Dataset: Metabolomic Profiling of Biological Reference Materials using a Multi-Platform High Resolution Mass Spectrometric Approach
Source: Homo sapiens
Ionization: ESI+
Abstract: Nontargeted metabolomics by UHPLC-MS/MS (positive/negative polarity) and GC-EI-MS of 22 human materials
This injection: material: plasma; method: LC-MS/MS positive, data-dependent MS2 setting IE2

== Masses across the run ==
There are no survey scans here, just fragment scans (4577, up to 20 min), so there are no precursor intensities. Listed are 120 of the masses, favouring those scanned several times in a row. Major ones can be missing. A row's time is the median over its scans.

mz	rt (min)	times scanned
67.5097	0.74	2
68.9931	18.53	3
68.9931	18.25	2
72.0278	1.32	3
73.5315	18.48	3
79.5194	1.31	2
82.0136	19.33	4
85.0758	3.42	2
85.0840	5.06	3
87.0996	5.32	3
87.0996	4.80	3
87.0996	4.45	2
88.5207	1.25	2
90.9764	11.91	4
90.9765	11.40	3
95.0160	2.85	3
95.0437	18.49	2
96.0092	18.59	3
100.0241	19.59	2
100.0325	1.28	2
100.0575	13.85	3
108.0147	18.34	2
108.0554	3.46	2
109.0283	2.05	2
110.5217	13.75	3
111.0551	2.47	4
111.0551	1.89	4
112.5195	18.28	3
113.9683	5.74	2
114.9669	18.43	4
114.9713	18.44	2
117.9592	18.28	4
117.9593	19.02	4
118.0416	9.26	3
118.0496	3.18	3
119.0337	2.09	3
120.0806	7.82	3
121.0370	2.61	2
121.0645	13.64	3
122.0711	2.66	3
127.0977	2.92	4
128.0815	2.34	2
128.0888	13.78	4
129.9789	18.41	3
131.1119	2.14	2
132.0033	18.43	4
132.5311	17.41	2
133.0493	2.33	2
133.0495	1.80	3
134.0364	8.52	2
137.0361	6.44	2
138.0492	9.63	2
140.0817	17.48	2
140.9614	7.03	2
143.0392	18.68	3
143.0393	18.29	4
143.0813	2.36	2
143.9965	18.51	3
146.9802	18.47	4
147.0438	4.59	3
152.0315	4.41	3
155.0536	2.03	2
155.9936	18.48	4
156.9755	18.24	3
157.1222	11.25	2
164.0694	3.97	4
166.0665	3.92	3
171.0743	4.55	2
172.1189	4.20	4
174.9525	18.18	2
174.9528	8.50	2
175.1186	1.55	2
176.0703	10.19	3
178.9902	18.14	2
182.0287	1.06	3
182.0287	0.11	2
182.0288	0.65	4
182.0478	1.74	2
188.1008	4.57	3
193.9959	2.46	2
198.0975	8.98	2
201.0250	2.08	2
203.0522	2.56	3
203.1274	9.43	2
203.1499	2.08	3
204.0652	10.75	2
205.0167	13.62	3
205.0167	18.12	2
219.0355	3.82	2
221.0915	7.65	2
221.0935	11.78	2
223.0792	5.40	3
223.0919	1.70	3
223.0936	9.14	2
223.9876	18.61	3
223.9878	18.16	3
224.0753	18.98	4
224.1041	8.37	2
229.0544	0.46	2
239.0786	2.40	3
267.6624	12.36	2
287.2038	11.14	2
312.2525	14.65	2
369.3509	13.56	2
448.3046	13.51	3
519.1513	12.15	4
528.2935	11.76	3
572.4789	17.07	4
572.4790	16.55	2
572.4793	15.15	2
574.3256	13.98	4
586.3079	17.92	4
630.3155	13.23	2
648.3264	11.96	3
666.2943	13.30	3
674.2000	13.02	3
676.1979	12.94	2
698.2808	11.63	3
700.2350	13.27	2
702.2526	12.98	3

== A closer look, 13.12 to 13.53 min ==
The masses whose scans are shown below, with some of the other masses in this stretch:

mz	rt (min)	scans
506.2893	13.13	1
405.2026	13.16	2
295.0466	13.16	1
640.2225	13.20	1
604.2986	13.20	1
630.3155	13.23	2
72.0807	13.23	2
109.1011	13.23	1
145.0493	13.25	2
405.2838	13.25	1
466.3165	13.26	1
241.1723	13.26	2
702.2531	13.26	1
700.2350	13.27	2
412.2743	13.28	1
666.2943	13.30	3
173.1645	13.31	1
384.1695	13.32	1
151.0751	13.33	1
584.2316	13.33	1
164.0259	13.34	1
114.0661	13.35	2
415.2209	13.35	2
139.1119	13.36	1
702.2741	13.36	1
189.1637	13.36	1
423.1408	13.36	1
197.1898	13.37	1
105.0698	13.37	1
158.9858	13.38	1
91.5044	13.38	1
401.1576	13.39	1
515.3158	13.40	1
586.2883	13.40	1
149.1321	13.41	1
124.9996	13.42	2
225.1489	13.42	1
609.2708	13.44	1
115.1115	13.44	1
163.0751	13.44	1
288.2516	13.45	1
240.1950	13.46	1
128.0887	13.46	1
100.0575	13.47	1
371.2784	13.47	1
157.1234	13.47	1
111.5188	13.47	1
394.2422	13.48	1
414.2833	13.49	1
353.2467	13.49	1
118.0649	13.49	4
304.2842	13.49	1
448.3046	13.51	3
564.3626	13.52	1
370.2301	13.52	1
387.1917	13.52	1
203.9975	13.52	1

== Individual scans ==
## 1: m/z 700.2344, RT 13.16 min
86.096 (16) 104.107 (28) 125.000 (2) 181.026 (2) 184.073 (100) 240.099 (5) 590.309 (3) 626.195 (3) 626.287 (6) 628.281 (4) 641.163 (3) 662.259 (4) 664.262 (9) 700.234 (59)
Formula only (level 4): C32H33ClF3N9O4, [M+H]+.
Fragment ions: m/z 700.234 C32H34ClF3N9O4+ precursor | m/z 664.262 C32H33F3N9O4+ (loss of HCl) | m/z 104.107 C5H14NO+ | m/z 86.096 C5H12N+

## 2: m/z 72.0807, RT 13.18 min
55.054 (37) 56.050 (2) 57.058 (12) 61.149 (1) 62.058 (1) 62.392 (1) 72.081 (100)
Tentative composition C4H10N+.
Fragment ions: m/z 72.081 C4H10N+ precursor | m/z 56.050 C3H6N+ (loss of CH4) | m/z 55.054 C4H7+ (loss of NH3)

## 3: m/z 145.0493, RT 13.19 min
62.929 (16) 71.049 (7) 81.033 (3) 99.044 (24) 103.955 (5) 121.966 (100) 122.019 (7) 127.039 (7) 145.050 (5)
The ion is C6H9O4+. Some main peaks are unassigned, so the spectrum may be mixed.

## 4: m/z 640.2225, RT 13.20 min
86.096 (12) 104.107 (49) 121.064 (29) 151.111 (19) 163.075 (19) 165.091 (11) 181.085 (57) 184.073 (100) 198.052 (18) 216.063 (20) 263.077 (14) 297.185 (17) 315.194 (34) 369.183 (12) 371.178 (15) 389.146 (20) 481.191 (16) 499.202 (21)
Fragments with one fitting formula: 151.111 C10H15O+, 121.064 C8H9O+, 104.107 C5H14NO+, 86.096 C5H12N+.

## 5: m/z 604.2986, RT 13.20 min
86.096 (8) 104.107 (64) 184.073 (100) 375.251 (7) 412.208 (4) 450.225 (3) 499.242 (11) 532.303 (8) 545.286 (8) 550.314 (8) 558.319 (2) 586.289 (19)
Formula candidates: C32H43N3NaO7+, score 0.15. Losses from the precursor: H2O to 586.289. Fragments with one fitting formula: 104.107 C5H14NO+, 86.096 C5H12N+.

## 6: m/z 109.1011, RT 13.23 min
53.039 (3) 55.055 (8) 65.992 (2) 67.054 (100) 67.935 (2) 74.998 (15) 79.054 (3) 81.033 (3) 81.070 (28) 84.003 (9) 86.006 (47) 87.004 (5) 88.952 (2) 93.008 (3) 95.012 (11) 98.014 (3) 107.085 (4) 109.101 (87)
Tentative composition C8H13+.
Fragment ions: m/z 109.101 C8H13+ precursor | m/z 81.070 C6H9+ (loss of C2H4) | m/z 67.054 C5H7+ (loss of C3H6) | m/z 55.055 C4H7+ (loss of C4H6)

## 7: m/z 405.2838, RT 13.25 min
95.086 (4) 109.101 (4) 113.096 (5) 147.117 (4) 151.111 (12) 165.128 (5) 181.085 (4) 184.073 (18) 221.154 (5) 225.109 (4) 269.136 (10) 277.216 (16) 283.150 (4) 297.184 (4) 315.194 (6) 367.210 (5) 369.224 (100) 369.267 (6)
Fragments with one fitting formula: 165.128 C11H17O+, 151.111 C10H15O+.

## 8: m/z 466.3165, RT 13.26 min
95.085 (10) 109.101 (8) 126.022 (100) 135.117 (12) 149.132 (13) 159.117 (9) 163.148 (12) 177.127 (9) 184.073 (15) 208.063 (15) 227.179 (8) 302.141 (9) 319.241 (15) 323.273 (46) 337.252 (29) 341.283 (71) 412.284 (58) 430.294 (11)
Tentative composition C26H44NO6+.
Fragment ions: m/z 430.294 C26H40NO4+ (loss of 2 H2O) | m/z 412.284 C26H38NO3+ (loss of 3 H2O) | m/z 341.283 C24H37O+ (loss of C2H7NO5) | m/z 337.252 C24H33O+ | m/z 323.273 C24H35+ | m/z 319.241 C24H31+ | m/z 227.179 C17H23+ | m/z 177.127 C12H17O+ | m/z 163.148 C12H19+ | m/z 159.117 C12H15+ | m/z 149.132 C11H17+ | m/z 135.117 C10H15+ | m/z 109.101 C8H13+ | m/z 95.085 C7H11+

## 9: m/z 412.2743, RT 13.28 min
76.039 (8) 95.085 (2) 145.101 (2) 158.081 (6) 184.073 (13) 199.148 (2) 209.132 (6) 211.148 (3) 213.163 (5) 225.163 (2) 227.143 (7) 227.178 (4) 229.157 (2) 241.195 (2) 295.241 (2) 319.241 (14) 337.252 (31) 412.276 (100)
Fragments with one fitting formula: 158.081 C7H12NO3+, 145.101 C11H13+, 95.085 C7H11+, 76.039 C2H6NO2+.

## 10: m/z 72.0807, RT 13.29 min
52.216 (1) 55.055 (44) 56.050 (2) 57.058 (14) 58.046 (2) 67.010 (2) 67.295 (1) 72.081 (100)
Tentative composition C4H10N+.
Fragment ions: m/z 72.081 C4H10N+ precursor | m/z 56.050 C3H6N+ (loss of CH4) | m/z 55.055 C4H7+ (loss of NH3)

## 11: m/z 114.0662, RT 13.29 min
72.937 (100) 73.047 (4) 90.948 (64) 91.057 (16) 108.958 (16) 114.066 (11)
Tentative composition C4H8N3O+. The call may need more than this one scan. Some main peaks are unassigned, so the spectrum may be mixed.

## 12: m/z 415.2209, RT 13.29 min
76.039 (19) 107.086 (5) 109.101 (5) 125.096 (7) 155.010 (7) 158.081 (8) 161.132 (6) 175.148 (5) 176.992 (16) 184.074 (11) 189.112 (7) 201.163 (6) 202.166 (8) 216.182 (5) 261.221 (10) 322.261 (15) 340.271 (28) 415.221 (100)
Fragments with one fitting formula: 161.132 C12H17+, 158.081 C7H12NO3+, 125.096 C8H13O+, 109.101 C8H13+, 107.086 C8H11+, 76.039 C2H6NO2+.

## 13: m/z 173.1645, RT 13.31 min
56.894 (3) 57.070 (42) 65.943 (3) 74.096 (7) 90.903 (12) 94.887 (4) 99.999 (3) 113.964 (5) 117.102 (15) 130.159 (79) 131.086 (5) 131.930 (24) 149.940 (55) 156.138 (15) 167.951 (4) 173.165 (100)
Ion C9H21N2O+, likely [M+H]+ of C9H20N2O; structure open. A better scan would help confirm this.
Structure candidates for C9H20N2O [M+H]+, most likely first: 1,1-dibutylurea, CCCCN(CCCC)C(N)=O, p=0.18 | none of these, p=0.82
Fragment ions: m/z 173.165 C9H21N2O+ precursor | m/z 156.138 C9H18NO+ (loss of NH3) | m/z 130.159 C8H20N+ (loss of HNCO) | m/z 117.102 C5H13N2O+ (loss of C4H8) | m/z 74.096 C4H12N+ (loss of C5H9NO) | m/z 57.070 C4H9+ (loss of C5H12N2O)

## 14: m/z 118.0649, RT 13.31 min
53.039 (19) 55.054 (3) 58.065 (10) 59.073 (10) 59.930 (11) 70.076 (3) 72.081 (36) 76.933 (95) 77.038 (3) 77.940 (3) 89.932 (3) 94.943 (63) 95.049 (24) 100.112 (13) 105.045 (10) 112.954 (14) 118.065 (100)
The ion is C8H8N+.

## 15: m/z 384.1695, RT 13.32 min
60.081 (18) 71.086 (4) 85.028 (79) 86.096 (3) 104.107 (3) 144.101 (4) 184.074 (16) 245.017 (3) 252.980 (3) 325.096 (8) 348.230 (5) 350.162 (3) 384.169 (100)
Fragments with one fitting formula: 144.101 C7H14NO2+, 85.028 C4H5O2+, 71.086 C5H11+, 60.081 C3H10N+.

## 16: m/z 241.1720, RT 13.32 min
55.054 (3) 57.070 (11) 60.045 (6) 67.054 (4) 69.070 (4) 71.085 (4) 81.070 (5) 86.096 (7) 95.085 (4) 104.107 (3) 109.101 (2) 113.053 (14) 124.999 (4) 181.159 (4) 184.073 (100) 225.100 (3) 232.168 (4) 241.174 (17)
Fragments with one fitting formula: 86.096 C5H12N+, 57.070 C4H9+.

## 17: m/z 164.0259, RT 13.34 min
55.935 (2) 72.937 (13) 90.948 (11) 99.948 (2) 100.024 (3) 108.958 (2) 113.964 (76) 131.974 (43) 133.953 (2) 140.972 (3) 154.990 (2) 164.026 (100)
Likely inorganic or metal-containing ion.

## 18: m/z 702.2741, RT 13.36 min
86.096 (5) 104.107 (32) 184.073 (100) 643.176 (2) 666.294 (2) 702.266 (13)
Fragments with one fitting formula: 104.107 C5H14NO+, 86.096 C5H12N+.

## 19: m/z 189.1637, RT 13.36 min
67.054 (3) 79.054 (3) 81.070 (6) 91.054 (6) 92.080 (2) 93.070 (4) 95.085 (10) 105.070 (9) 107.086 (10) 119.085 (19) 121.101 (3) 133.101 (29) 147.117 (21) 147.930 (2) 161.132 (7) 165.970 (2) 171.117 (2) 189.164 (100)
The ion is C14H21+.
Fragment ions: m/z 189.164 C14H21+ precursor | m/z 161.132 C12H17+ (loss of C2H4) | m/z 147.117 C11H15+ (loss of C3H6) | m/z 133.101 C10H13+ (loss of C4H8) | m/z 121.101 C9H13+ (loss of C5H8) | m/z 119.085 C9H11+ (loss of C5H10) | m/z 107.086 C8H11+ (loss of C6H10) | m/z 105.070 C8H9+ (loss of C6H12) | m/z 95.085 C7H11+ (loss of C7H10) | m/z 93.070 C7H9+ (loss of C7H12) | m/z 91.054 C7H7+ (loss of C7H14) | m/z 81.070 C6H9+ (loss of C8H12) | m/z 79.054 C6H7+ (loss of C8H14) | m/z 67.054 C5H7+ (loss of C9H14)

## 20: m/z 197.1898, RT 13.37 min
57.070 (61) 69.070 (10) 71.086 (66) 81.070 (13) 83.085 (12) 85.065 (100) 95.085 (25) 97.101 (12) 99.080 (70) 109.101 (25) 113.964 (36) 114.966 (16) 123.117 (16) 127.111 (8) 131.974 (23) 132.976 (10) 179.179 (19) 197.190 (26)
The ion is C13H25O+.
Fragment ions: m/z 197.190 C13H25O+ precursor | m/z 179.179 C13H23+ (loss of H2O) | m/z 127.111 C8H15O+ (loss of C5H10) | m/z 123.117 C9H15+ (loss of C4H10O) | m/z 109.101 C8H13+ (loss of C5H12O) | m/z 99.080 C6H11O+ (loss of C7H14) | m/z 97.101 C7H13+ (loss of C6H12O) | m/z 95.085 C7H11+ (loss of C6H14O) | m/z 85.065 C5H9O+ (loss of C8H16) | m/z 83.085 C6H11+ (loss of C7H14O) | m/z 81.070 C6H9+ (loss of C7H16O) | m/z 71.086 C5H11+ (loss of C8H14O) | m/z 69.070 C5H9+ (loss of C8H16O) | m/z 57.070 C4H9+ (loss of C9H16O)

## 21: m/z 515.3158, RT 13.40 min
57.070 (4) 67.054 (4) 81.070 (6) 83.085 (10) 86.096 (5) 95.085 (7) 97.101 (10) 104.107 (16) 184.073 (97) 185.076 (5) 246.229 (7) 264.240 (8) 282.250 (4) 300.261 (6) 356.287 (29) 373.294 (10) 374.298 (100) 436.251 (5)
Losses from the precursor: C2H8NO4P to 374.298. Fragments with one fitting formula: 104.107 C5H14NO+, 97.101 C7H13+, 95.085 C7H11+, 83.085 C6H11+, 81.070 C6H9+.

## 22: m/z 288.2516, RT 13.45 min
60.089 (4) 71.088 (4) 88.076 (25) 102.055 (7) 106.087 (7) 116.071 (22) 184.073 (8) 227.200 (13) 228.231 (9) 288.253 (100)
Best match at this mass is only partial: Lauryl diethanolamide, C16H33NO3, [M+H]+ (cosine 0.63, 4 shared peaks). Formula candidates: C16H34NO3+, score 0.36. Losses from the precursor: C2H4O2 to 228.231. Fragments with one fitting formula: 116.071 C5H10NO2+, 102.055 C4H8NO2+, 88.076 C4H10NO+.

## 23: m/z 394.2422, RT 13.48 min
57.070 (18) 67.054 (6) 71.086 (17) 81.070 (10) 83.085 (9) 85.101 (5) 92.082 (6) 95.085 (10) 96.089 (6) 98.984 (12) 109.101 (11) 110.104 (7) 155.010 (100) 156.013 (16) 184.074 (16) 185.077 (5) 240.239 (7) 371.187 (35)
Tentative composition C19H38O6P+. What was isolated is the M+1 isotope of that ion.

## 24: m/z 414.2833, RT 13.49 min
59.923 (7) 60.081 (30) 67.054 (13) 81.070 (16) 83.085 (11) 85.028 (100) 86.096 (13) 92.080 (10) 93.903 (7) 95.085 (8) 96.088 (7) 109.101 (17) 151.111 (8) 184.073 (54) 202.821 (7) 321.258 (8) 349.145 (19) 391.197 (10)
Fragments are those of a acylcarnitine. Mass fits CAR 15:2;O2, C22H39NO6, as [M+H]+.
Fragment ions: m/z 151.111 C10H15O+ | m/z 109.101 C8H13+ | m/z 95.085 C7H11+ | m/z 86.096 C5H12N+ | m/z 85.028 C4H5O2+ | m/z 83.085 C6H11+ | m/z 81.070 C6H9+ | m/z 67.054 C5H7+ | m/z 60.081 C3H10N+

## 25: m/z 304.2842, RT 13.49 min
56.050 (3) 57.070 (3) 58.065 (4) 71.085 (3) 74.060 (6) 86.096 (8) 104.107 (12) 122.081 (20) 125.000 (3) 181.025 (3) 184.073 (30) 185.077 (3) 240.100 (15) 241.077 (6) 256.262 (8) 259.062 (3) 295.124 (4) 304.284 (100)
Fragments with one fitting formula: 122.081 C4H12NO3+, 104.107 C5H14NO+, 86.096 C5H12N+, 74.060 C3H8NO+, 71.085 C5H11+, 58.065 C3H8N+, 57.070 C4H9+, 56.050 C3H6N+.

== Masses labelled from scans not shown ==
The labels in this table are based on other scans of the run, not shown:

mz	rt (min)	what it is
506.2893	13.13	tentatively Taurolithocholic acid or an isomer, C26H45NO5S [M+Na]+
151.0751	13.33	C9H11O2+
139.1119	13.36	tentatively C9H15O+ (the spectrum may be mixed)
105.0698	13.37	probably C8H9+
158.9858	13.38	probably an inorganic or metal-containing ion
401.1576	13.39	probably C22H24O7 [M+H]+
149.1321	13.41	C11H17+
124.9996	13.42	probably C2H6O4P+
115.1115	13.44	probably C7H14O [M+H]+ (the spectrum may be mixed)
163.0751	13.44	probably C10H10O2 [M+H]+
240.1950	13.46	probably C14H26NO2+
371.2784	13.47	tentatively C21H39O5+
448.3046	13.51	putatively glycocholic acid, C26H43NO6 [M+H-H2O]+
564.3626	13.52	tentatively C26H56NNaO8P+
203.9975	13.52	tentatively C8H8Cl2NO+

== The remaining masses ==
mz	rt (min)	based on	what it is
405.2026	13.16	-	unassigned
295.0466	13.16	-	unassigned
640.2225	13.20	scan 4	unassigned
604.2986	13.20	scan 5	unassigned
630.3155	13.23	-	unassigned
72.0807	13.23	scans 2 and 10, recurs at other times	tentatively C4H10N+ (perhaps background, or a peak's tail)
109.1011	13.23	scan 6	tentatively C8H13+
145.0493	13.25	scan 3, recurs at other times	probably C6H9O4+ (the spectrum may be mixed) (perhaps background, or a peak's tail)
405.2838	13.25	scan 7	unassigned
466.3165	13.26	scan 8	tentatively C26H44NO6+
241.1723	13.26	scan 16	unassigned
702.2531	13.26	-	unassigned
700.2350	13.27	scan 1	probably C32H33ClF3N9O4 [M+H]+
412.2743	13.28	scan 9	unassigned
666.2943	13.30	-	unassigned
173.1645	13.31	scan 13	probably C9H20N2O [M+H]+
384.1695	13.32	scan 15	unassigned
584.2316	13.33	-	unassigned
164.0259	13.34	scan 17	probably an inorganic or metal-containing ion
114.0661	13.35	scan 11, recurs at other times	tentatively C4H8N3O+ (the spectrum may be mixed) (perhaps background, or a peak's tail)
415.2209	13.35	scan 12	unassigned
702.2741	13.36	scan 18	unassigned
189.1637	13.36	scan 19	C14H21+
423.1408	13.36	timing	probably [M+Na]+ of the molecule that gives 401.1576 (C22H24O7)
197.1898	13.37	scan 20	C13H25O+
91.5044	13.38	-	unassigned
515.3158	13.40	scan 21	unassigned
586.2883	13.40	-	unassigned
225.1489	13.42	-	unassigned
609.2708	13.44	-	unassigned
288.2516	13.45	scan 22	unassigned
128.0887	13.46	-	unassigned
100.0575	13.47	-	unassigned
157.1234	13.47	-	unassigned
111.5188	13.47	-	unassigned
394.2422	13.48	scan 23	perhaps an isotope peak of C19H38O6P+
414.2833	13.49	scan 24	CAR 15:2;O2, C22H39NO6 [M+H]+
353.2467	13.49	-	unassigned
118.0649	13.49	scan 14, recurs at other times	probably C8H8N+ (perhaps background, or a peak's tail)
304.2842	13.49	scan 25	unassigned
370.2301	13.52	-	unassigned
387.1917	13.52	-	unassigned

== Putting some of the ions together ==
- At 13.39 min, 2 masses probably come from one molecule, C22H24O7: 401.1576 [M+H]+ and 423.1408 [M+Na]+.